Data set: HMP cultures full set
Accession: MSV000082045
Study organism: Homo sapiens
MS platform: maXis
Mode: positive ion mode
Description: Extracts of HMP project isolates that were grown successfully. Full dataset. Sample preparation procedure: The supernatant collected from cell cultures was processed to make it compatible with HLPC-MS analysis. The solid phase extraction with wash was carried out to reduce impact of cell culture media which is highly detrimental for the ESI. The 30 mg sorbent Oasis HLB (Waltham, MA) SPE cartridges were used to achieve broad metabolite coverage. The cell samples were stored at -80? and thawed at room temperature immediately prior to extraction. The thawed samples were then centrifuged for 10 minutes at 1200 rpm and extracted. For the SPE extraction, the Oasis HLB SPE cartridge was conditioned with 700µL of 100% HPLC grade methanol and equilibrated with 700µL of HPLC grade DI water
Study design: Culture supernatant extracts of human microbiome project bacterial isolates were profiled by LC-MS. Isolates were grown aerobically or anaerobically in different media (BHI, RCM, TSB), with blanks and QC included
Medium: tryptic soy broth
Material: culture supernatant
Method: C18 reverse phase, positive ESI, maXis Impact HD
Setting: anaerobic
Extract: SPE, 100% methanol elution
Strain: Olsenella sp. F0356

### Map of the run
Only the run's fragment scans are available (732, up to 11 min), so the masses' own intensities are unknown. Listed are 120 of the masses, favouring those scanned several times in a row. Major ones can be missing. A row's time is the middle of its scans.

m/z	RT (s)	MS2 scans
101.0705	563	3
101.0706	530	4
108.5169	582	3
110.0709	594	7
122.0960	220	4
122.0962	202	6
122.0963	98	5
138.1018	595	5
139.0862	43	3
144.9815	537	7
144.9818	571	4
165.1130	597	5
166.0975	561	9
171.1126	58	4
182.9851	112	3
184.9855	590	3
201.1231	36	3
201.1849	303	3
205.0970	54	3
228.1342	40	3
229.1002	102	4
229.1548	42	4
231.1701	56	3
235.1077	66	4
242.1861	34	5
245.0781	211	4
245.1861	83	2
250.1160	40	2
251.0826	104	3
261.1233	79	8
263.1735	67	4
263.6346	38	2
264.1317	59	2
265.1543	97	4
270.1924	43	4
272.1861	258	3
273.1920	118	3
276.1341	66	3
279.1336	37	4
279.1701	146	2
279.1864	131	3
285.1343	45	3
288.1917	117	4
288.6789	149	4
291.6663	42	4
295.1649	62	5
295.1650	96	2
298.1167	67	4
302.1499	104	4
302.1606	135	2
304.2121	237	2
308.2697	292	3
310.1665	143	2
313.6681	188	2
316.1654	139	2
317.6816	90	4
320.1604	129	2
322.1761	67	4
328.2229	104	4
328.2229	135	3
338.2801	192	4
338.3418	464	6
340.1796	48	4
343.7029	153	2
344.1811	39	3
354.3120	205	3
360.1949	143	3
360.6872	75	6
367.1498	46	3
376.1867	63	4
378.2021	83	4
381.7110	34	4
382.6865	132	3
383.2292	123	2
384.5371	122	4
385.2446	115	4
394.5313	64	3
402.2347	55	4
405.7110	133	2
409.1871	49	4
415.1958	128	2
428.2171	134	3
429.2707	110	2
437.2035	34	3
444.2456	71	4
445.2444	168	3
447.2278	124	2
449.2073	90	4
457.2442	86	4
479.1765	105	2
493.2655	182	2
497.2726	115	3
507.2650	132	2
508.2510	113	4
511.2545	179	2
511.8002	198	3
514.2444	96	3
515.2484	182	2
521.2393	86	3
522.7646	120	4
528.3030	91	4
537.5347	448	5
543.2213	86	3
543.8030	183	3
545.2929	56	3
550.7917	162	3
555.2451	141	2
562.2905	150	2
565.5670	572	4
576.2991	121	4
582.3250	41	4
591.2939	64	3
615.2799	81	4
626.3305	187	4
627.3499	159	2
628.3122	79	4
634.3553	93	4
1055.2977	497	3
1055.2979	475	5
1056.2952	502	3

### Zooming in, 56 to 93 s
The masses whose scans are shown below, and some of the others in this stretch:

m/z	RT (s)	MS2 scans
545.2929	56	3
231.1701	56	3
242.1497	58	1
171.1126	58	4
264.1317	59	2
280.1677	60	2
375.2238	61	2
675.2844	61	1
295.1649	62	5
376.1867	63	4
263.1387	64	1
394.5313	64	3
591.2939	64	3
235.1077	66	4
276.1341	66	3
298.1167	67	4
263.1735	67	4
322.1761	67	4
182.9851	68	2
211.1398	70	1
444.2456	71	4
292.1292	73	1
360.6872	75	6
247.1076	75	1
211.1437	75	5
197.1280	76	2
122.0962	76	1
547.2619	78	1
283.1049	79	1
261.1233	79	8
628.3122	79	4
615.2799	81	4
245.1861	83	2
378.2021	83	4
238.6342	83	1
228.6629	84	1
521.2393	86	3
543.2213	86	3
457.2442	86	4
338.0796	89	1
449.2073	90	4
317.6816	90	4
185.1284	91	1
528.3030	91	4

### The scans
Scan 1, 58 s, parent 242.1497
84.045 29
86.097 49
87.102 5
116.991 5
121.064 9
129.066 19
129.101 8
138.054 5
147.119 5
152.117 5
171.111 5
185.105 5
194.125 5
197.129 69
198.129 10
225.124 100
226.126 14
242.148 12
[M+H]+ of C11H19N3O3; a weak lead is CC(C)CC1NC(=O)C(CCC(N)=O)NC1=O or something close to it. Confidence 0.60. Class: Carboxylic acids and derivatives.
Assigned peaks:
242.148: precursor
225.124: C11H17N2O3+ (loss of NH3)
197.129: C10H17N2O2+ (loss of CH3NO)
171.111: C8H15N2O2+ (loss of C3H5NO)
152.117: C8H14N3+ (loss of C3H6O3)
138.054: C7H8NO2+
129.101: C6H13N2O+
129.066: C5H9N2O2+
121.064: C8H9O+
86.097: C5H12N+
84.045: C4H6NO+

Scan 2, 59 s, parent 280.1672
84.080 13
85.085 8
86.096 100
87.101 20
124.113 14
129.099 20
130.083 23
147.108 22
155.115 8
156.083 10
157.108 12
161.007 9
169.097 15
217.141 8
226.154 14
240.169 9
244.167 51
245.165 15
Best ion formula, uncertain: C14H22N3O3+. This scan alone may not settle the call. Confidence 0.85.
Assigned peaks:
226.154: C11H20N3O2+ (loss of C3H2O)
169.097: C8H13N2O2+
124.113: C8H14N+
86.096: C5H12N+
84.080: C5H10N+

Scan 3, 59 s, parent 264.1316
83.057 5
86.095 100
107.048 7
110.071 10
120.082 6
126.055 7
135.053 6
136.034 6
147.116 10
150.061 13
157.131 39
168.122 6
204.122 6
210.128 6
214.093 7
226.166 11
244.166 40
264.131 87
Elutes with scan 1, and the two masses fit one molecule, C11H19N3O3, as [M+H]+ there and [M+Na]+ here. That would make the ion C11H19N3NaO3+.

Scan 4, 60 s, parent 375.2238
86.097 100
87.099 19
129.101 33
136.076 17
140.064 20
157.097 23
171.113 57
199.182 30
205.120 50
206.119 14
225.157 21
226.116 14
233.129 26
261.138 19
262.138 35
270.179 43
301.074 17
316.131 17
Best ion formula, uncertain: C16H31N4O6+. Confidence 0.61.
Assigned peaks:
270.179: C13H24N3O3+
262.138: C10H20N3O5+
233.129: C13H17N2O2+
226.116: C10H16N3O3+
225.157: C12H21N2O2+
205.120: C11H15N3O+•
171.113: C8H15N2O2+
157.097: C7H13N2O2+
136.076: C8H10NO+
129.101: C6H13N2O+
86.097: C5H12N+

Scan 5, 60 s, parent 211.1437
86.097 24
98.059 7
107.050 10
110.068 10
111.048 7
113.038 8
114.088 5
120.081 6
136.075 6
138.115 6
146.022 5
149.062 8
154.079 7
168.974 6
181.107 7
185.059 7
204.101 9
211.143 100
Likely formula C11H18N2O2 ([M+H]+, ion C11H19N2O2+).

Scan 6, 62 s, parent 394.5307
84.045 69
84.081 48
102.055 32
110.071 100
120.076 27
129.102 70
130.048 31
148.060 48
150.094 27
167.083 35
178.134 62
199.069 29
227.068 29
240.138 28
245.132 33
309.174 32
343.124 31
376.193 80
Low-mass fragments fit 102.055 C4H8NO2+, 84.081 C5H10N+, 84.045 C4H6NO+.

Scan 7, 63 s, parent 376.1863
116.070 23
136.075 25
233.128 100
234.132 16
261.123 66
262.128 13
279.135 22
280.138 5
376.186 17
Likely Pro-Tyr-Pro, O=C(NC(Cc1ccc(O)cc1)C(=O)N1CCCC1C(=O)O)C1CCCN1 or a close isomer (C19H25N3O5, [M+H]+). Confidence 0.74.
Assigned peaks:
376.186: precursor
261.123: C14H17N2O3+
233.128: C13H17N2O2+
136.075: C8H10NO+
116.070: C5H10NO2+

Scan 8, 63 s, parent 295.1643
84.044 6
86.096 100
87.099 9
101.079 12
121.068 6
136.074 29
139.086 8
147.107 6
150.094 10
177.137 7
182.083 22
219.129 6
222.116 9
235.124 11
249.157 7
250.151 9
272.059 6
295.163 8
Likely formula C15H22N2O4 ([M+H]+, ion C15H23N2O4+). Confidence 0.88.
Assigned peaks:
295.163: precursor
249.157: C14H21N2O2+ (loss of CH2O2)
182.083: C12H10N2+•
177.137: C11H17N2+
139.086: C7H11N2O+
136.074: C8H10NO+
86.096: C5H12N+
84.044: C4H6NO+
Candidates for C15H22N2O4 [M+H]+, with the chance of each:
H-Leu-Tyr-OH, CC(C)CC(N)C(=O)NC(Cc1ccc(O)cc1)C(=O)O: 15%
Ile-Tyr, CCC(C)C(N)C(=O)NC(Cc1ccc(O)cc1)C(=O)O: 4%
something else: 81%

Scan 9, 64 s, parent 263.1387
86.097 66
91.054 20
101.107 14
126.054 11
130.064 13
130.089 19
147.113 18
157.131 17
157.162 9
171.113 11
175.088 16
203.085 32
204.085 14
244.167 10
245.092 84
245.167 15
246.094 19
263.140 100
Best ion formula, uncertain: C14H19N2O3+. This scan alone may not settle the call.

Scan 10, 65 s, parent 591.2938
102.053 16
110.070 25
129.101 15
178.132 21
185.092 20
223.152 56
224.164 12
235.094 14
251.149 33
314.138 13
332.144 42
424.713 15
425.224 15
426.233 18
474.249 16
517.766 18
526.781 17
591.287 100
No confident match or formula.

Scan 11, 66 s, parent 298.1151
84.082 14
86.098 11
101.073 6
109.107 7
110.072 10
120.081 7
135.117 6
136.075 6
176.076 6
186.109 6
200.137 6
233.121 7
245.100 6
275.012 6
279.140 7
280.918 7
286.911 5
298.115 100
Composition C14H17N3NaO3+; not identified further. This ion alone may not settle the call.

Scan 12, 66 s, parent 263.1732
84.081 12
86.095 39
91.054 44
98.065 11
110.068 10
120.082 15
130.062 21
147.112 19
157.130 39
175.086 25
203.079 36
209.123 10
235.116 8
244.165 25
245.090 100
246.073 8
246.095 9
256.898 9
Low-mass fragments fit 147.112 C6H15N2O2+, 91.054 C7H7+, 84.081 C5H10N+.

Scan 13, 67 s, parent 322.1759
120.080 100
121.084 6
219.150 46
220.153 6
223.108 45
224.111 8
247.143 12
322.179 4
Likely Val-Phe-Gly, CC(C)C(N)C(=O)NC(Cc1ccccc1)C(=O)NCC(=O)O or a close isomer (C16H23N3O4, [M+H]+). Confidence 0.79.
Assigned peaks:
322.179: precursor
247.143: C14H19N2O2+ (loss of C2H5NO2)
223.108: C11H15N2O3+ (loss of C5H9NO)
219.150: C13H19N2O+
120.080: C8H10N+

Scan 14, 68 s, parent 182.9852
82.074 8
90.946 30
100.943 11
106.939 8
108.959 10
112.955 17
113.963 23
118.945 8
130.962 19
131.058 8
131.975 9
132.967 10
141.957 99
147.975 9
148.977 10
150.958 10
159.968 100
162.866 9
Likely inorganic or metal-containing ion. Confidence 0.80.

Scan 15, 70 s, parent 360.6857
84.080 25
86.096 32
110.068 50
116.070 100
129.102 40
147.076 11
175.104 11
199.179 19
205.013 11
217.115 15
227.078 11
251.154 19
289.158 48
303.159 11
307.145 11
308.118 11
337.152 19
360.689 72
Low-mass fragments fit 116.070 C5H10NO2+, 86.096 C5H12N+, 84.080 C5H10N+.

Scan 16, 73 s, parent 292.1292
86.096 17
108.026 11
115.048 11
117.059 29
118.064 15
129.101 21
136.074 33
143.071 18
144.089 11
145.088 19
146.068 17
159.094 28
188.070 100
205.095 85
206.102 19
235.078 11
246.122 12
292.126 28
Likely formula C14H17N3O4 ([M+H]+, ion C14H18N3O4+). Confidence 0.82.
Assigned peaks:
292.126: precursor
246.122: C13H16N3O2+ (loss of CH2O2)
205.095: C11H13N2O2+ (loss of C3H5NO2)
188.070: C11H10NO2+
145.088: C10H11N+•
129.101: C6H13N2O+
118.064: C8H8N+
86.096: C5H12N+
Candidates for C14H17N3O4 [M+H]+, with the chance of each:
NC(CO)C(=O)NC(Cc1c[nH]c2ccccc12)C(=O)O: 38%
NCC1CN(c2ccc(N3CCOCC3=O)cc2)C(=O)O1: 5%
something else: 57%

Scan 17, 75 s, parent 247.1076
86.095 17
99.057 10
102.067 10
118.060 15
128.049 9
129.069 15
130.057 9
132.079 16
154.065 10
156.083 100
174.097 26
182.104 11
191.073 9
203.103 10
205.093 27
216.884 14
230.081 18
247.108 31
Likely formula C13H14N2O3 ([M+H]+, ion C13H15N2O3+). Much of the strong signal is not assigned to this ion.

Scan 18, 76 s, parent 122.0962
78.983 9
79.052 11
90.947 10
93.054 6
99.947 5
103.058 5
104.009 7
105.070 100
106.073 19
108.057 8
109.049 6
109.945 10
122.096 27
Composition C8H12N+; not identified further. This scan alone may not settle the call. Confidence 0.97.
Assigned peaks:
122.096: precursor
105.070: C8H9+ (loss of NH3)

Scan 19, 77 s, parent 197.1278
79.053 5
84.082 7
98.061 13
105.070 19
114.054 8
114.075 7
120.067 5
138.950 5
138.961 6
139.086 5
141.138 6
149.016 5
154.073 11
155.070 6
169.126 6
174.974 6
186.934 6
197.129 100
Best ion formula, uncertain: C10H17N2O2+. Possibly formed in the source.

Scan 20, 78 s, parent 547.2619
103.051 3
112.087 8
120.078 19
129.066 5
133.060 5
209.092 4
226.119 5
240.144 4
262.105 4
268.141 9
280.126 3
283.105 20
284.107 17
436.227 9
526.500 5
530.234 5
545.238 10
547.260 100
Likely formula C24H34N8O7 ([M+H]+, ion C24H35N8O7+). This scan alone may not settle the call. Confidence 0.87.
Assigned peaks:
547.260: precursor
530.234: C24H32N7O7+ (loss of NH3)
436.227: C19H30N7O5+
268.141: C11H18N5O3+
209.092: C10H13N2O3+
133.060: C4H9N2O3+
129.066: C5H9N2O2+
112.087: C5H10N3+
103.051: C3H7N2O2+
Candidates for C24H34N8O7 [M+H]+, with the chance of each:
N=C(N)NCCCC(NC(=O)C1CCC(=O)N1)C(=O)NC(Cc1ccccc1)C(=O)NC(CC(N)=O)C(=O)O (in silico): 14%
something else: 86%

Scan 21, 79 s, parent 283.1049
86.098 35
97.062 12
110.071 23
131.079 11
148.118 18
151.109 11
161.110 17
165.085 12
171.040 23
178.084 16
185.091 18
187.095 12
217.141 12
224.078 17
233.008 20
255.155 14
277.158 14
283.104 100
Composition C14H16N2NaO3+; not identified further. This ion alone may not settle the call.

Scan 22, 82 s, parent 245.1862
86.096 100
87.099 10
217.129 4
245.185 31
Likely formula C12H24N2O3 ([M+H]+, ion C12H25N2O3+). Confidence 0.87. Class: Carboxylic acids and derivatives. This scan alone may not settle the call.
Assigned peaks:
245.185: precursor
86.096: C5H12N+
Candidates for C12H24N2O3 [M+H]+, with the chance of each:
Leucylleucine, CC(C)CC(N)C(=O)NC(CC(C)C)C(=O)O: 23%
H-Leu-Ile-OH, CCC(C)C(NC(=O)C(N)CC(C)C)C(=O)O: 6%
H-Ile-Leu-OH, CCC(C)C(N)C(=O)NC(CC(C)C)C(=O)O: 4%
something else: 67%

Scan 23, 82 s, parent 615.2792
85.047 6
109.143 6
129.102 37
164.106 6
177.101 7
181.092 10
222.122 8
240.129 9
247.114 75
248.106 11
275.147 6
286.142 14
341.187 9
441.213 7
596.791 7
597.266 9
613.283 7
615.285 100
Mass differences fit H2O to 597.266.

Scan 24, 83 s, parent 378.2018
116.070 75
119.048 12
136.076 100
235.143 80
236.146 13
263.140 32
[M+H]+ of C19H27N3O5; a weak lead is Tyr-Val-Pro, CC(C)C(NC(=O)C(N)Cc1ccc(O)cc1)C(=O)N1CCCC1C(=O)O or something close to it. Confidence 0.69.
Assigned peaks:
235.143: C13H19N2O2+
136.076: C8H10NO+
119.048: C8H7O+
116.070: C5H10NO2+

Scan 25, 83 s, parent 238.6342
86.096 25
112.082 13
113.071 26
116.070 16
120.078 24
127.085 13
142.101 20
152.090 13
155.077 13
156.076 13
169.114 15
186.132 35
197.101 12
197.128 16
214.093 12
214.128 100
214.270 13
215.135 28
No annotation.

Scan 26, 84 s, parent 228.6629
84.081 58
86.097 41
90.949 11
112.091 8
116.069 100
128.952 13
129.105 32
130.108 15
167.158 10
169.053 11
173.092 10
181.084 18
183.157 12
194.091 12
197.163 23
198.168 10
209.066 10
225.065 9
No annotation.

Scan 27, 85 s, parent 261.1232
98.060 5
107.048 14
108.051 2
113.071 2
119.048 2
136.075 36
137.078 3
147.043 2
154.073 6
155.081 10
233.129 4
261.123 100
C14H16N2O3, [M+H]+: cyclo(tyrosyl-prolyl) or an isomer (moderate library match). C12CCCN1C(=O)C(Cc1ccc(O)cc1)N=C2O.
Assigned peaks:
261.123: precursor
233.129: C13H17N2O2+ (loss of CO)
155.081: C7H11N2O2+
154.073: C7H10N2O2+•
147.043: C9H7O2+
136.075: C8H10NO+
119.048: C8H7O+
113.071: C5H9N2O+
107.048: C7H7O+
98.060: C5H8NO+

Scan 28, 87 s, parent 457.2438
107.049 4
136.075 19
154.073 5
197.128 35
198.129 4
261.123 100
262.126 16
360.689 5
[M+H]+ of C24H32N4O5; a weak lead is Mabetailiamide, CC(C)C1NC(=O)C2CCCN2C(=O)C(Cc2ccc(O)cc2)NC(=O)C2CCCN2C1=O or something close to it. Confidence 0.59.
Assigned peaks:
261.123: C14H17N2O3+
197.128: C10H17N2O2+
136.075: C8H10NO+
107.049: C7H7O+

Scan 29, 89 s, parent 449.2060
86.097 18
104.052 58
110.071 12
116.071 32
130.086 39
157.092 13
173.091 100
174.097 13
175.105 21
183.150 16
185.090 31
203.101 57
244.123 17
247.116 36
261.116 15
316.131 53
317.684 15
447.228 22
Likely formula C18H32N4O7S ([M+H]+, ion C18H33N4O7S+). Confidence 0.78.
Assigned peaks:
316.131: C13H22N3O4S+
261.116: C12H21O4S+
203.101: C8H15N2O4+
183.150: C10H19N2O+
173.091: C7H13N2O3+
130.086: C6H12NO2+
116.071: C5H10NO2+
110.071: C5H8N3+
104.052: C4H10NS+
86.097: C5H12N+
Candidates for C18H32N4O7S [M+H]+, with the chance of each:
CSCCC(NC(=O)C(NC(=O)C(N)C(C)O)C(C)O)C(=O)N1CCCC1C(=O)O: 37%
something else: 63%

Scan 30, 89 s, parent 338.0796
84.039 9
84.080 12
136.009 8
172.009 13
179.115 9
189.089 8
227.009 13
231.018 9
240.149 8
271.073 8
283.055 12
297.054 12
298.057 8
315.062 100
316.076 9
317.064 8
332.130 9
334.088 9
Low-mass fragments fit 84.080 C5H10N+.

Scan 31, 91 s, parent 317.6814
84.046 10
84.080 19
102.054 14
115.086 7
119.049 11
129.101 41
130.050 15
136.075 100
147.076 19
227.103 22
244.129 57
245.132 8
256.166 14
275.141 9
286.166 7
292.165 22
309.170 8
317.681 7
Low-mass fragments fit 115.086 C5H11N2O+, 102.054 C4H8NO2+, 84.080 C5H10N+.

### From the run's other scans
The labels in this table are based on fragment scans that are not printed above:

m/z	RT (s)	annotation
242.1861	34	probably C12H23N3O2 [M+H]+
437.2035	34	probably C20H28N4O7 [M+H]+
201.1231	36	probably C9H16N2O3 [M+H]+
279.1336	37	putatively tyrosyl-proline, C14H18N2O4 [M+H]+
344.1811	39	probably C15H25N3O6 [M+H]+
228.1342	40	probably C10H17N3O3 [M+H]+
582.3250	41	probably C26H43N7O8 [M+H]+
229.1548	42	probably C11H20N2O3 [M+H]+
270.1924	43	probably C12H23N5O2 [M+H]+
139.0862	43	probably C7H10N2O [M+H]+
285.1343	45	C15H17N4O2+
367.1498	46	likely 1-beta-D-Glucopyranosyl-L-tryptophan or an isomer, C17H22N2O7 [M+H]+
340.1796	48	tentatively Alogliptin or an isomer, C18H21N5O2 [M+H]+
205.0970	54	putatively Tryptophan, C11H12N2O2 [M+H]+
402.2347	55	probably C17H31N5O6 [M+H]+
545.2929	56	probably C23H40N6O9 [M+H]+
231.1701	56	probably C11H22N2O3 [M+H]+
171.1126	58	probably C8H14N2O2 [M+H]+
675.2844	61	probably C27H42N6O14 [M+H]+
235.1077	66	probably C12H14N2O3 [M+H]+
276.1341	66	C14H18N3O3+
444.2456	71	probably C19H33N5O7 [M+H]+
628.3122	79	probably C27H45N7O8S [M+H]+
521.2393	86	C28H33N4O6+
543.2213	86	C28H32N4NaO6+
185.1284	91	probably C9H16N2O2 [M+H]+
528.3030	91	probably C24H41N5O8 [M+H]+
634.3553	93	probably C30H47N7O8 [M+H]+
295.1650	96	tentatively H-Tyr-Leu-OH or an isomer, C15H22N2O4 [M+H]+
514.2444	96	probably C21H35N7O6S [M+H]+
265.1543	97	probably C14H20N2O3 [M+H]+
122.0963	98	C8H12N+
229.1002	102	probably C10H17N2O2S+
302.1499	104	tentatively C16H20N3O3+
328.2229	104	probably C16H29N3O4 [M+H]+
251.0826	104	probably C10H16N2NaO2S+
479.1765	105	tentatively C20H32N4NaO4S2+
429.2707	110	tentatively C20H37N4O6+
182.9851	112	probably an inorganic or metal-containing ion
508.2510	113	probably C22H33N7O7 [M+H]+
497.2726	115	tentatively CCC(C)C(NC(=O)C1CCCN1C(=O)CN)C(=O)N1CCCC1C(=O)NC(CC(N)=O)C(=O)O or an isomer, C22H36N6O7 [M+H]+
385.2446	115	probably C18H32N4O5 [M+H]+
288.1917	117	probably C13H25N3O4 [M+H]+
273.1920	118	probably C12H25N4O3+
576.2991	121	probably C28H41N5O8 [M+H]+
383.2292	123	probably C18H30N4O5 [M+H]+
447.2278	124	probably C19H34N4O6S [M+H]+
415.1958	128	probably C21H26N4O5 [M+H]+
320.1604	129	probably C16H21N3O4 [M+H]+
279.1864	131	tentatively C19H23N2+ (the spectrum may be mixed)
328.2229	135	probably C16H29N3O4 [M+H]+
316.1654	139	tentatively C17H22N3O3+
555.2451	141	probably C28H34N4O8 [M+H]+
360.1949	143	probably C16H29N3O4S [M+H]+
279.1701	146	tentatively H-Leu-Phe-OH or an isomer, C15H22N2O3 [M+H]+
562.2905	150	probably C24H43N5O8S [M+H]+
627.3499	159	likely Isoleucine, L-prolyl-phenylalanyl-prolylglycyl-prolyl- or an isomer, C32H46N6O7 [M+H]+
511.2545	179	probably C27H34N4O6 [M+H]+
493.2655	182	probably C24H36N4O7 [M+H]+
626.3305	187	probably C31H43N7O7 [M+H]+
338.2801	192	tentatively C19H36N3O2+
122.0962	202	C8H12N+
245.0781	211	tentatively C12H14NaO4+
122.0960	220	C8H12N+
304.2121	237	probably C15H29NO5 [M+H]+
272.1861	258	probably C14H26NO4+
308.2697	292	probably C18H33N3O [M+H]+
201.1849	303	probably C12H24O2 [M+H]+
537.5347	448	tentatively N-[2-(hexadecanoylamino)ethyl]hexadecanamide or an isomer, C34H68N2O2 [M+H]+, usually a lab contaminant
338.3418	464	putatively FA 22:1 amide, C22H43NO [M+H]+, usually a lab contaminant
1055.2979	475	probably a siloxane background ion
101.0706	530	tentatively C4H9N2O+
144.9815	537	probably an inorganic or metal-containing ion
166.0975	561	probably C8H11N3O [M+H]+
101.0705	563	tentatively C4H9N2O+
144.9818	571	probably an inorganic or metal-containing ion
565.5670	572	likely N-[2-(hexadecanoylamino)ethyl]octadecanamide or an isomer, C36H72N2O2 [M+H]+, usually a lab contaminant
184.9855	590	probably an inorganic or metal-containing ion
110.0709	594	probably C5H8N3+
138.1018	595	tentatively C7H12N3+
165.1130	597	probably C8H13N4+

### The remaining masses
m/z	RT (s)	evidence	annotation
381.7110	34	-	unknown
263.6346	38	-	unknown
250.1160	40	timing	probably [M+Na]+ of the molecule that gives 228.1342 (C10H17N3O3)
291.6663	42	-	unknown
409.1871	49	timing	probably [2M+H]+ of the molecule that gives 205.0970 (putatively Tryptophan)
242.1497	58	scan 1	tentatively CC(C)CC1NC(=O)C(CCC(N)=O)NC1=O or an isomer, C11H19N3O3 [M+H]+
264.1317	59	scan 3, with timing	probably [M+Na]+ of the molecule that gives 242.1497 (tentatively CC(C)CC1NC(=O)C(CCC(N)=O)NC1=O or an isomer)
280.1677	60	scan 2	tentatively C14H22N3O3+
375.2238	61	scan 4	tentatively C16H31N4O6+
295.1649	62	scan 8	probably C15H22N2O4 [M+H]+
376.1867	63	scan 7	likely Pro-Tyr-Pro or an isomer, C19H25N3O5 [M+H]+
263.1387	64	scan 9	tentatively C14H19N2O3+
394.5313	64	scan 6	unknown
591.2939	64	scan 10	unknown
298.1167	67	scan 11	probably C14H17N3NaO3+
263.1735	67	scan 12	unknown
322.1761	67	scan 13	likely Val-Phe-Gly or an isomer, C16H23N3O4 [M+H]+
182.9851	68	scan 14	probably an inorganic or metal-containing ion
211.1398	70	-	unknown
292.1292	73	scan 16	probably C14H17N3O4 [M+H]+
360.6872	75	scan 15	unknown
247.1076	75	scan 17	probably C13H14N2O3 [M+H]+ (the spectrum may be mixed)
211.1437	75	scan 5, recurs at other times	probably C11H18N2O2 [M+H]+ (perhaps background, or a peak's tail)
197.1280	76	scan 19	tentatively C10H17N2O2+
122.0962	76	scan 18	probably C8H12N+
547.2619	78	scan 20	probably C24H34N8O7 [M+H]+
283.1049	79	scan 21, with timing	probably [M+Na]+ of the molecule that gives 261.1233 (tentatively cyclo(tyrosyl-prolyl) or an isomer)
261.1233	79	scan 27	tentatively cyclo(tyrosyl-prolyl) or an isomer, C14H16N2O3 [M+H]+
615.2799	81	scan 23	unknown
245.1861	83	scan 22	probably C12H24N2O3 [M+H]+
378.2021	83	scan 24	tentatively Tyr-Val-Pro or an isomer, C19H27N3O5 [M+H]+
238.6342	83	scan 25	unknown
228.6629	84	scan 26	unknown
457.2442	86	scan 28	tentatively Mabetailiamide or an isomer, C24H32N4O5 [M+H]+
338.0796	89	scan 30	unknown
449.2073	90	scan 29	probably C18H32N4O7S [M+H]+
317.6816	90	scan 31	unknown
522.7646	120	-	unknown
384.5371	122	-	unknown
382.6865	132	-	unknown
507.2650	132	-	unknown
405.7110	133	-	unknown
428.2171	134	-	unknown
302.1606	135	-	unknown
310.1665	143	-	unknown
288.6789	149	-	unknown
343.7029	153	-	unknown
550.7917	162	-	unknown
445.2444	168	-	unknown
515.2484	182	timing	probably [M+Na]+ of the molecule that gives 493.2655 (C24H36N4O7)
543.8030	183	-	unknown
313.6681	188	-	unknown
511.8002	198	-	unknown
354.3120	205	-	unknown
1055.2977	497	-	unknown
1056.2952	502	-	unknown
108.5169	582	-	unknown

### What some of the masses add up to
- At 40 s, 2 masses probably come from one molecule, C10H17N3O3: 228.1342 [M+H]+ and 250.1160 [M+Na]+.
- At 54 s, 2 masses probably come from one molecule, putatively Tryptophan (C11H12N2O2): 205.0970 [M+H]+ and 409.1871 [2M+H]+.
- At 58 s, 2 masses probably come from one molecule, tentatively CC(C)CC1NC(=O)C(CCC(N)=O)NC1=O or an isomer (C11H19N3O3): 242.1497 [M+H]+ and 264.1317 [M+Na]+.
- At 79 s, 2 masses probably come from one molecule, tentatively cyclo(tyrosyl-prolyl) or an isomer (C14H16N2O3): 261.1233 [M+H]+ and 283.1049 [M+Na]+.
- At 182 s, 2 masses probably come from one molecule, C24H36N4O7: 493.2655 [M+H]+ and 515.2484 [M+Na]+.